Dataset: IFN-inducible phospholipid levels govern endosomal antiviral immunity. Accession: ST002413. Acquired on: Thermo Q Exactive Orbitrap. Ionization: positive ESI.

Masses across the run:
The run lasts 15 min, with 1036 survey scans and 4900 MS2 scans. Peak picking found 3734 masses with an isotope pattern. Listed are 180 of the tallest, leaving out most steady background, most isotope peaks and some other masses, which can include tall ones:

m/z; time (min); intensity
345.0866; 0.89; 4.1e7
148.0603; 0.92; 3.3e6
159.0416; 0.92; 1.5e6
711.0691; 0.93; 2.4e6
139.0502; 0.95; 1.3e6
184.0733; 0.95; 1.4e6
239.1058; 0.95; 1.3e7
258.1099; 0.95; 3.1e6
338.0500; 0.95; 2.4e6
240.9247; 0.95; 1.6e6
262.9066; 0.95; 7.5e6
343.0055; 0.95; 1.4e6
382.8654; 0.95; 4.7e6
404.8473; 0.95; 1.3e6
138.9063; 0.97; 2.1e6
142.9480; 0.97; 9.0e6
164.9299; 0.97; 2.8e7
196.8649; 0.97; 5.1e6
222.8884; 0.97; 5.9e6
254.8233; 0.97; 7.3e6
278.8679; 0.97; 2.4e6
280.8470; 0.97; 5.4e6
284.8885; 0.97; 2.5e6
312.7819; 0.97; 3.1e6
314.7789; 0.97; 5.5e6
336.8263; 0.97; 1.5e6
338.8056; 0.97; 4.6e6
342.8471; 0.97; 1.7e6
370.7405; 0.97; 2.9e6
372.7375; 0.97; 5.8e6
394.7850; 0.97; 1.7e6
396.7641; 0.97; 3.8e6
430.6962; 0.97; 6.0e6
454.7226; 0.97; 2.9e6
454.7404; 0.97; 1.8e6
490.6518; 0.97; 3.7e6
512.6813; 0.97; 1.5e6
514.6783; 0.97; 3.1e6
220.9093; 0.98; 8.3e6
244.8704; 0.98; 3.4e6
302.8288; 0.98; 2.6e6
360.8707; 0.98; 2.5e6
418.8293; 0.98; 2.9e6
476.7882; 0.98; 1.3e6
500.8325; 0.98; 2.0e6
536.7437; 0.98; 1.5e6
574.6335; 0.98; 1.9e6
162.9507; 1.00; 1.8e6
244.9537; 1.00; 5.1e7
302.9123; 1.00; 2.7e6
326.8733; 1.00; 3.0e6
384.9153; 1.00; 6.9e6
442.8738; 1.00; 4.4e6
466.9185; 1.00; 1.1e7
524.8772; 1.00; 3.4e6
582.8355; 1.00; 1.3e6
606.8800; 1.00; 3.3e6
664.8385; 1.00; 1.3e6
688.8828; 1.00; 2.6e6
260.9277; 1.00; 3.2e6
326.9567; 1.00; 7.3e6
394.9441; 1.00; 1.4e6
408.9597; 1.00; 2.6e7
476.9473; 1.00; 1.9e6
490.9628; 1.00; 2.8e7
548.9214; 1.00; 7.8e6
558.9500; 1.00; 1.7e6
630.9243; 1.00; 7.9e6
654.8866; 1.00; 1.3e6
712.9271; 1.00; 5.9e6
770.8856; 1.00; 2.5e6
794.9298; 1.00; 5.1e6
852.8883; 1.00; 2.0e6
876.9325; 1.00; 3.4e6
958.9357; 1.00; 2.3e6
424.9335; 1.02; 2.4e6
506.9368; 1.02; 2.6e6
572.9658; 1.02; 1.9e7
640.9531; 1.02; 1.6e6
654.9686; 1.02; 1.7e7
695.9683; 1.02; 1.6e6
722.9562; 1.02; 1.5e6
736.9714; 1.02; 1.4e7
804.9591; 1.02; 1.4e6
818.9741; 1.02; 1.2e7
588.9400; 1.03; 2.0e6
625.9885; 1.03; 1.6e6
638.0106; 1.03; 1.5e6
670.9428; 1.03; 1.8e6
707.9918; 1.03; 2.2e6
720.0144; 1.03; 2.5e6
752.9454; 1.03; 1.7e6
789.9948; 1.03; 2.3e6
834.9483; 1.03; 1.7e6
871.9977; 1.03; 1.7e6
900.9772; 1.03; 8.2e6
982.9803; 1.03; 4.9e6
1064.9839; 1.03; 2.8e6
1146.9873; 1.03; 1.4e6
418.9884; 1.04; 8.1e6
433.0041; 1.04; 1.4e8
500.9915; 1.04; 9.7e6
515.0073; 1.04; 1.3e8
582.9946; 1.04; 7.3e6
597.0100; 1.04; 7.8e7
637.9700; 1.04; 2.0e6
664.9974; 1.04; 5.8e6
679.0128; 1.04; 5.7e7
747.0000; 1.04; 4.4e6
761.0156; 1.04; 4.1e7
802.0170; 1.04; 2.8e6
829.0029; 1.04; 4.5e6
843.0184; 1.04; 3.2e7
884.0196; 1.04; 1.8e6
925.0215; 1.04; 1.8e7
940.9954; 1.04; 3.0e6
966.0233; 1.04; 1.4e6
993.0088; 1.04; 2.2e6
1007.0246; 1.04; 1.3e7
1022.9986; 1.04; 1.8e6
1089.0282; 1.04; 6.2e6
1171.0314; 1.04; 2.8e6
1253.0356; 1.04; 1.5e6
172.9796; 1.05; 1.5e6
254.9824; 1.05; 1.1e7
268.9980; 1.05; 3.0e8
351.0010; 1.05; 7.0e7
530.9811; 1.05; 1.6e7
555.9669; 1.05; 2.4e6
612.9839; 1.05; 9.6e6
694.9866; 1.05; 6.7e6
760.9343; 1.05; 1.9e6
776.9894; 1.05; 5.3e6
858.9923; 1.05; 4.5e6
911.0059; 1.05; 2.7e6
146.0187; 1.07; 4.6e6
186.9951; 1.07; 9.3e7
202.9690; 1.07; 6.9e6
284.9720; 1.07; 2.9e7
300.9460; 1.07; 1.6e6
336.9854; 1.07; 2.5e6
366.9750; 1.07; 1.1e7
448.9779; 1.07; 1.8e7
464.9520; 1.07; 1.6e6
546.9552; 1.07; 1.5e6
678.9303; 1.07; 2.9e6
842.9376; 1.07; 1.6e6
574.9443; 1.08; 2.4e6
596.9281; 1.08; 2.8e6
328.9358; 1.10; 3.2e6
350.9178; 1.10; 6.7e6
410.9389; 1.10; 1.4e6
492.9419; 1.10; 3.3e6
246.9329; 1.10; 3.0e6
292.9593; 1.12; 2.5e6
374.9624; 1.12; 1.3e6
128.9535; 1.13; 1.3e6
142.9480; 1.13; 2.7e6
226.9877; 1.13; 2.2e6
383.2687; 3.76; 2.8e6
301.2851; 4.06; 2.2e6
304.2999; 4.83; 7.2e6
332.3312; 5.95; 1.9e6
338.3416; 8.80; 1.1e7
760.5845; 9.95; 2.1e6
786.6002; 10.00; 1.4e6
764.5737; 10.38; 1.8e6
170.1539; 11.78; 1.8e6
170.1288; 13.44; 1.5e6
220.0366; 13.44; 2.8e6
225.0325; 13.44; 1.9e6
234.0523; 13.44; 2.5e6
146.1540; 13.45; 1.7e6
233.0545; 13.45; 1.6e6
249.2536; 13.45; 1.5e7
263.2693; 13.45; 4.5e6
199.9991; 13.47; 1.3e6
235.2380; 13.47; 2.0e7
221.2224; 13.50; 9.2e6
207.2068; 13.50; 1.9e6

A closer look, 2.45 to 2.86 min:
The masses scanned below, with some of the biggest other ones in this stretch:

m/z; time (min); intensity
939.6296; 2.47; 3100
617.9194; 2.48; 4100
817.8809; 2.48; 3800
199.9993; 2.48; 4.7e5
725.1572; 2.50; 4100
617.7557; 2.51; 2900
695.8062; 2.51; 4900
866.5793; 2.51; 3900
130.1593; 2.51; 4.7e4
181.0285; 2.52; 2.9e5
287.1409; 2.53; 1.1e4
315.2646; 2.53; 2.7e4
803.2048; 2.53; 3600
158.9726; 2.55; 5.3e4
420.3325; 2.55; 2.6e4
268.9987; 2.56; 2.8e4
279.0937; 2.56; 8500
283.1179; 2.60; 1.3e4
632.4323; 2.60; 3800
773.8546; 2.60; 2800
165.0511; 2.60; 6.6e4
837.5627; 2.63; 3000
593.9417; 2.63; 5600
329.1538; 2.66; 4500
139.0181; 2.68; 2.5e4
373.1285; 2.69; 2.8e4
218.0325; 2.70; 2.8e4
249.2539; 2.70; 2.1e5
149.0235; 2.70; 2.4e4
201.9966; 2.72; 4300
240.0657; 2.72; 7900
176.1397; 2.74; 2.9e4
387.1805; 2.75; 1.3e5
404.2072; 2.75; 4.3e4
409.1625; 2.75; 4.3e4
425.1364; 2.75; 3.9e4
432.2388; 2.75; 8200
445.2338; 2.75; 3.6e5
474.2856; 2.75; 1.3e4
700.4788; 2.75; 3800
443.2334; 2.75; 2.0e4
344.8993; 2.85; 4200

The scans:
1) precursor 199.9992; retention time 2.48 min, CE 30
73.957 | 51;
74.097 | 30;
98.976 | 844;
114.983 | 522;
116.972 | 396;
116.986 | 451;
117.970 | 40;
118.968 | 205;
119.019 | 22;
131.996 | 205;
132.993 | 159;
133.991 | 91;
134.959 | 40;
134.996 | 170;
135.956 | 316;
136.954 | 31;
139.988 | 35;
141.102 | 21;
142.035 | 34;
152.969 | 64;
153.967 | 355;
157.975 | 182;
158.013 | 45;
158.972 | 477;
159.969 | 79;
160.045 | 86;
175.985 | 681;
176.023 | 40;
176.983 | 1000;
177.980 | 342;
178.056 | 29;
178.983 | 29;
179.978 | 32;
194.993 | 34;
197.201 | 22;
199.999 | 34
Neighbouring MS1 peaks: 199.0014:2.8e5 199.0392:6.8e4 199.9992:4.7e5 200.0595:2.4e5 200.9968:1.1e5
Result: Reads as inorganic or metal-containing ion.

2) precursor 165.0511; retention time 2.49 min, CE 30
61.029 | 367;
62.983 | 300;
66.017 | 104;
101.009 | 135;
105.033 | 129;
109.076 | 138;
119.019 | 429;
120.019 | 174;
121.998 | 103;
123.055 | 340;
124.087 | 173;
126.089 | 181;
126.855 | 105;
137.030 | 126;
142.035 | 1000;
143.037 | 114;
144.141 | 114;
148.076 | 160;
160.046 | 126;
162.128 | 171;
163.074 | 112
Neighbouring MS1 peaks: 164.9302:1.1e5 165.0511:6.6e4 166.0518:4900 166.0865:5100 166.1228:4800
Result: Likely magnesium adduct ion: MgC6H9N2O2+. A better scan would help confirm this. The spectrum may be mixed.

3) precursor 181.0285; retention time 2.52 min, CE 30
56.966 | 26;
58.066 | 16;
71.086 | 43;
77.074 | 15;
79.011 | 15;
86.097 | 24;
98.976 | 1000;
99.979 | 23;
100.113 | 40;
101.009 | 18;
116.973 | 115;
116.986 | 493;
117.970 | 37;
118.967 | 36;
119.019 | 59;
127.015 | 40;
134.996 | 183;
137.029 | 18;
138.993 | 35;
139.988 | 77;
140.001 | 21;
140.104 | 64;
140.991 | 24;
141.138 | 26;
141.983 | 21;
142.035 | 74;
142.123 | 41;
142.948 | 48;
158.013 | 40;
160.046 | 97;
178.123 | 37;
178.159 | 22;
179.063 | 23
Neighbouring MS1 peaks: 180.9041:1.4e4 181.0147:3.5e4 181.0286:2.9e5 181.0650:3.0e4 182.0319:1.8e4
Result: Likely calcium adduct ion: CaC6H9N2O2+.

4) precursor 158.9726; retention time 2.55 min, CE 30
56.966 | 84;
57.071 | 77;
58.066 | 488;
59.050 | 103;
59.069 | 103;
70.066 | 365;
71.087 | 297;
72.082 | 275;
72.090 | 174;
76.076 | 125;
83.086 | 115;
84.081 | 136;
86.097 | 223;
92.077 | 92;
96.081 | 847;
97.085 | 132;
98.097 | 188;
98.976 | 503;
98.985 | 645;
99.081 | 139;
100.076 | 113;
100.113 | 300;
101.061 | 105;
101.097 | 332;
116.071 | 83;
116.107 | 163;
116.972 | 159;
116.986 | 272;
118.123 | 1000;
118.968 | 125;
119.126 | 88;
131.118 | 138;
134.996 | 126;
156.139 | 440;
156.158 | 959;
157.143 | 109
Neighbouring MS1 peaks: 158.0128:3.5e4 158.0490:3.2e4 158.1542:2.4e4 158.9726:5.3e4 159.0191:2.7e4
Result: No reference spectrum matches. No formula scored well. The spectrum may be mixed.

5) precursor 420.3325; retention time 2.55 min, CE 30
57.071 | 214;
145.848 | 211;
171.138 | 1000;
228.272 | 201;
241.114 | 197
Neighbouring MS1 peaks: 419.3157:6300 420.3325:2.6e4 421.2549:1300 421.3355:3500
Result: Tentatively Triethylene glycol bis(2-ethylhexanoate), CCCCC(CC)C(=O)OCCOCCOCCOC(=O)C(CC)CCCC or a related isomer (C22H42O6, [M+NH4]+).
Peaks: 57.071: C4H9+; 171.138: C10H19O2+
Candidates for C22H42O6 [M+NH4]+, with the chance of each: Triethylene glycol bis(2-ethylhexanoate), CCCCC(CC)C(=O)OCCOCCOCCOC(=O)C(CC)CCCC, p=0.15; something else, p=0.85

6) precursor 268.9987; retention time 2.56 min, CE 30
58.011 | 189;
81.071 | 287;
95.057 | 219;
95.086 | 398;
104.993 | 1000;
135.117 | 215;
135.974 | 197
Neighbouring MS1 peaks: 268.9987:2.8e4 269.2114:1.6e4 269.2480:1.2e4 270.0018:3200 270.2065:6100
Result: Likely salt cluster ion: C6H9O6Na4+. A better scan would help confirm this. The spectrum may be mixed.

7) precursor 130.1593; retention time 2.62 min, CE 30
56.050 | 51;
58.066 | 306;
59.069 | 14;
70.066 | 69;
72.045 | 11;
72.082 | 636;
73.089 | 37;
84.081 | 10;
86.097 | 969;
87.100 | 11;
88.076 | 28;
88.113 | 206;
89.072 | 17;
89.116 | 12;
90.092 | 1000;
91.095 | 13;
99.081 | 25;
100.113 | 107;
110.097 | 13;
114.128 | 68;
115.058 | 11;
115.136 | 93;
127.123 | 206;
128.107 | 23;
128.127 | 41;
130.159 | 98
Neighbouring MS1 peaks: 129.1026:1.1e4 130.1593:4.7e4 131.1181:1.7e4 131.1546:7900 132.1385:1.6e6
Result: Ion formula C8H20N+; adduct and structure open. Class: Organonitrogen compounds.
Peaks: 58.066: C3H8N+ loss of C5H12; 72.082: C4H10N+ loss of C4H10; 86.097: C5H12N+ loss of C3H8; 88.113: C5H14N+ loss of C3H6; 100.113: C6H14N+ loss of C2H6; 114.128: C7H16N+ loss of CH4; 130.159: C8H20N+ (precursor)
Candidates for C8H20N [M]+, with the chance of each: diethyl-methyl-propylazanium, CCC[N+](C)(CC)CC, p=0.06; Tetraethylammonium, CC[N+](CC)(CC)CC, p=0.04; something else, p=0.90

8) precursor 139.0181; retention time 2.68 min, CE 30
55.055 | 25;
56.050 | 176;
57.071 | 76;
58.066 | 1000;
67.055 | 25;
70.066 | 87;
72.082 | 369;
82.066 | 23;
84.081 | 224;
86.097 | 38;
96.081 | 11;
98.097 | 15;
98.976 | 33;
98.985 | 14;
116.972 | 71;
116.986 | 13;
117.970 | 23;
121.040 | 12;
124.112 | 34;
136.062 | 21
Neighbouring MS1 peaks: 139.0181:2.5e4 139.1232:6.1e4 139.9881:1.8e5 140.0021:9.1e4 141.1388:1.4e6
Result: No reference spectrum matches. No formula scored well. The spectrum may be mixed.

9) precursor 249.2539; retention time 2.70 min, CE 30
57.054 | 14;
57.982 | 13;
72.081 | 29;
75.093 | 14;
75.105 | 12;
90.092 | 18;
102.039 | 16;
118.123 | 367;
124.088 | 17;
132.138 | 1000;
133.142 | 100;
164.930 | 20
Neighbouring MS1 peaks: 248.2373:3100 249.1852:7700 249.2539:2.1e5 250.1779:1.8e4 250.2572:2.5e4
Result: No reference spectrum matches. No formula scored well. Small ions: 132.138 C7H18NO+, 118.123 C6H16NO+.

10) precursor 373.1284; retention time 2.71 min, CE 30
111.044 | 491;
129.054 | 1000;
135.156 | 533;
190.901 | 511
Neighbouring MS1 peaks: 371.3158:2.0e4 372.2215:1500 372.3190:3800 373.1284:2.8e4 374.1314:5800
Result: Ion formula probably C20H21O7+.
Peaks: 111.044: C6H7O2+; 129.054: C6H9O3+
Candidates for C20H20O7 [M+H]+, with the chance of each: CC1OC(O)C(O)C(OC(=O)c2ccccc2)C1OC(=O)c1ccccc1, p=0.04; O=C(OCC1OC(COC(=O)c2ccccc2)C(O)C1O)c1ccccc1, p=0.04; COC1OC(COC(=O)c2ccccc2)C(OC(=O)c2ccccc2)C1O (in silico), p=0.04; something else, p=0.88

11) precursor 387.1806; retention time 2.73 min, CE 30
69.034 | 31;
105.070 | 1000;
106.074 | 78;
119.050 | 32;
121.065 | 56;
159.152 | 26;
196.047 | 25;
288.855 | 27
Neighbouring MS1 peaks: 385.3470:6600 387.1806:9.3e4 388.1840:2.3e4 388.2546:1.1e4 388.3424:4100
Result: Tentatively Cc1ccc(C2OC3COC(c4ccc(C)cc4)OC3C(C(O)CO)O2)cc1 (C22H26O6, [M+H]+).
Peaks: 105.070: C8H9+; 121.065: C8H9O+
Candidates for C22H26O6 [M+H]+, with the chance of each: Cc1ccc(C2OC3COC(c4ccc(C)cc4)OC3C(C(O)CO)O2)cc1, p=0.51; Cc1ccc(C2OCC(C3OC(c4ccc(C)cc4)OC3C(O)CO)O2)cc1, p=0.05; Cc1ccc(C2OCC(C(O)C(O)C3COC(c4ccc(C)cc4)O3)O2)cc1, p=0.04; something else, p=0.40

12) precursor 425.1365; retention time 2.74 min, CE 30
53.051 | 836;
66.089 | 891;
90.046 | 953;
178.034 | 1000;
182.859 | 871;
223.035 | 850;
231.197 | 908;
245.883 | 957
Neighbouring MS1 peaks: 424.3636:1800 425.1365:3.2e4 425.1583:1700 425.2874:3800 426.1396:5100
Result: Appears at about the same time as scan 11, and together they fit one molecule, C22H26O6, as [M+H]+ there and [M+K]+ here. That would make the ion C22H26KO6+.

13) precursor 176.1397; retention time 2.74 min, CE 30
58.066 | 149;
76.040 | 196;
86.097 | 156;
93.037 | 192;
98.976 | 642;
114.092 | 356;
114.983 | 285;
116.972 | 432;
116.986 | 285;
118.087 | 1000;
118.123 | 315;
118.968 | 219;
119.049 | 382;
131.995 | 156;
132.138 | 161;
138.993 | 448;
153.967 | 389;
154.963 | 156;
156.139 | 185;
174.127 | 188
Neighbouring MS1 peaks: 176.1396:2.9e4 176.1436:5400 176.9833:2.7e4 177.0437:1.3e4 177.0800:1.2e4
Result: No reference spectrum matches. No formula scored well. Small ions: 118.123 C6H16NO+, 118.087 C5H12NO2+, 114.092 C6H12NO+, 86.097 C5H12N+. Often a marker: 86.097 (leucine or isoleucine immonium); isomers are possible. The spectrum may be mixed.

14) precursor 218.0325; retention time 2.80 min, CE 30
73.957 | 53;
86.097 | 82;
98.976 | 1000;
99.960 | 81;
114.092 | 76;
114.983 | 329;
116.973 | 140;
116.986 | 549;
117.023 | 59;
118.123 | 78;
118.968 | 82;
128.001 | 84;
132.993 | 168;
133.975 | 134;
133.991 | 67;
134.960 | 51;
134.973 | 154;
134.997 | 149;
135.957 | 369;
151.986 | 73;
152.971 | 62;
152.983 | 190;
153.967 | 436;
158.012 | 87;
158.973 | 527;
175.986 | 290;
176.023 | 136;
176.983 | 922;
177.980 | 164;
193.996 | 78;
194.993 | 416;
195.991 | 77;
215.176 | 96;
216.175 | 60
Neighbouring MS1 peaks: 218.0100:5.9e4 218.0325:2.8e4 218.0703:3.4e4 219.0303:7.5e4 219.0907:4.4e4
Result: Reads as inorganic or metal-containing ion. The spectrum may be mixed.

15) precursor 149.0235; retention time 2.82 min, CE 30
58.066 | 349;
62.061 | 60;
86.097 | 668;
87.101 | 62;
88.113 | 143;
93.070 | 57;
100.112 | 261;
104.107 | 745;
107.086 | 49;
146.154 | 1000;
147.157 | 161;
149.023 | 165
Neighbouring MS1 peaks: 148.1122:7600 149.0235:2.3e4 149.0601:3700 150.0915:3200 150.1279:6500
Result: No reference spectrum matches. No formula scored well.

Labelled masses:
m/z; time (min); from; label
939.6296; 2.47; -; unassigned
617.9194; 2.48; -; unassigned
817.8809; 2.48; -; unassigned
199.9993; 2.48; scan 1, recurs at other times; probably an inorganic or metal-containing ion (perhaps background, or a peak's tail)
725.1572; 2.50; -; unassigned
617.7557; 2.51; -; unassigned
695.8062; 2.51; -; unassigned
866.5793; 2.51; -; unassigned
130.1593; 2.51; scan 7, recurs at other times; C8H20N+ (perhaps background, or a peak's tail)
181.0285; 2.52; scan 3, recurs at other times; probably a calcium adduct ion (perhaps background, or a peak's tail)
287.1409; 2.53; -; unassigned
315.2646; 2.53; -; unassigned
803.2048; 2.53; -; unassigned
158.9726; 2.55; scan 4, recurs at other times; unassigned (perhaps background, or a peak's tail)
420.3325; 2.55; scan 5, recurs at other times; tentatively Triethylene glycol bis(2-ethylhexanoate) or an isomer, C22H42O6 [M+NH4]+, usually a lab contaminant (perhaps background, or a peak's tail)
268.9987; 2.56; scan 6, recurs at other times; probably a salt cluster ion (perhaps background, or a peak's tail)
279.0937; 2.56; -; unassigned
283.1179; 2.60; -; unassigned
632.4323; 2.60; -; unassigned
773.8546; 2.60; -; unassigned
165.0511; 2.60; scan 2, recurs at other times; probably a magnesium adduct ion (perhaps background, or a peak's tail)
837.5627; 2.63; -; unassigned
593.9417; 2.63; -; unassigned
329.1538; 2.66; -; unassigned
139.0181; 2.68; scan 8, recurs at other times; unassigned (perhaps background, or a peak's tail)
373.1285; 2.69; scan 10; tentatively C20H21O7+
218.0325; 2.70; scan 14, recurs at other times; probably an inorganic or metal-containing ion (perhaps background, or a peak's tail)
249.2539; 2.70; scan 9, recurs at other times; unassigned (perhaps background, or a peak's tail)
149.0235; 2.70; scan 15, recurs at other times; unassigned (perhaps background, or a peak's tail)
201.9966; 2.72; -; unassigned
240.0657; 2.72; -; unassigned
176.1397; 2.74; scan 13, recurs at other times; unassigned (perhaps background, or a peak's tail)
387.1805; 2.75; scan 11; tentatively Cc1ccc(C2OC3COC(c4ccc(C)cc4)OC3C(C(O)CO)O2)cc1, C22H26O6 [M+H]+
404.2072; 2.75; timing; probably [M+NH4]+ of the molecule that gives 387.1805 (C22H26O6)
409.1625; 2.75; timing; probably [M+Na]+ of the molecule that gives 387.1805 (C22H26O6)
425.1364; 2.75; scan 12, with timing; probably [M+K]+ of the molecule that gives 387.1805 (C22H26O6)
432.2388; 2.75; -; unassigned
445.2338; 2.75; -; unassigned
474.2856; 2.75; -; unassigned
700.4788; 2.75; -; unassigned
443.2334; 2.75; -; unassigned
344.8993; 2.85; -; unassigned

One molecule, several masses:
- At 2.75 min, 4 masses probably come from one molecule, tentatively Cc1ccc(C2OC3COC(c4ccc(C)cc4)OC3C(C(O)CO)O2)cc1 (C22H26O6): 387.1805 [M+H]+, 409.1625 [M+Na]+, 404.2072 [M+NH4]+ and 425.1364 [M+K]+.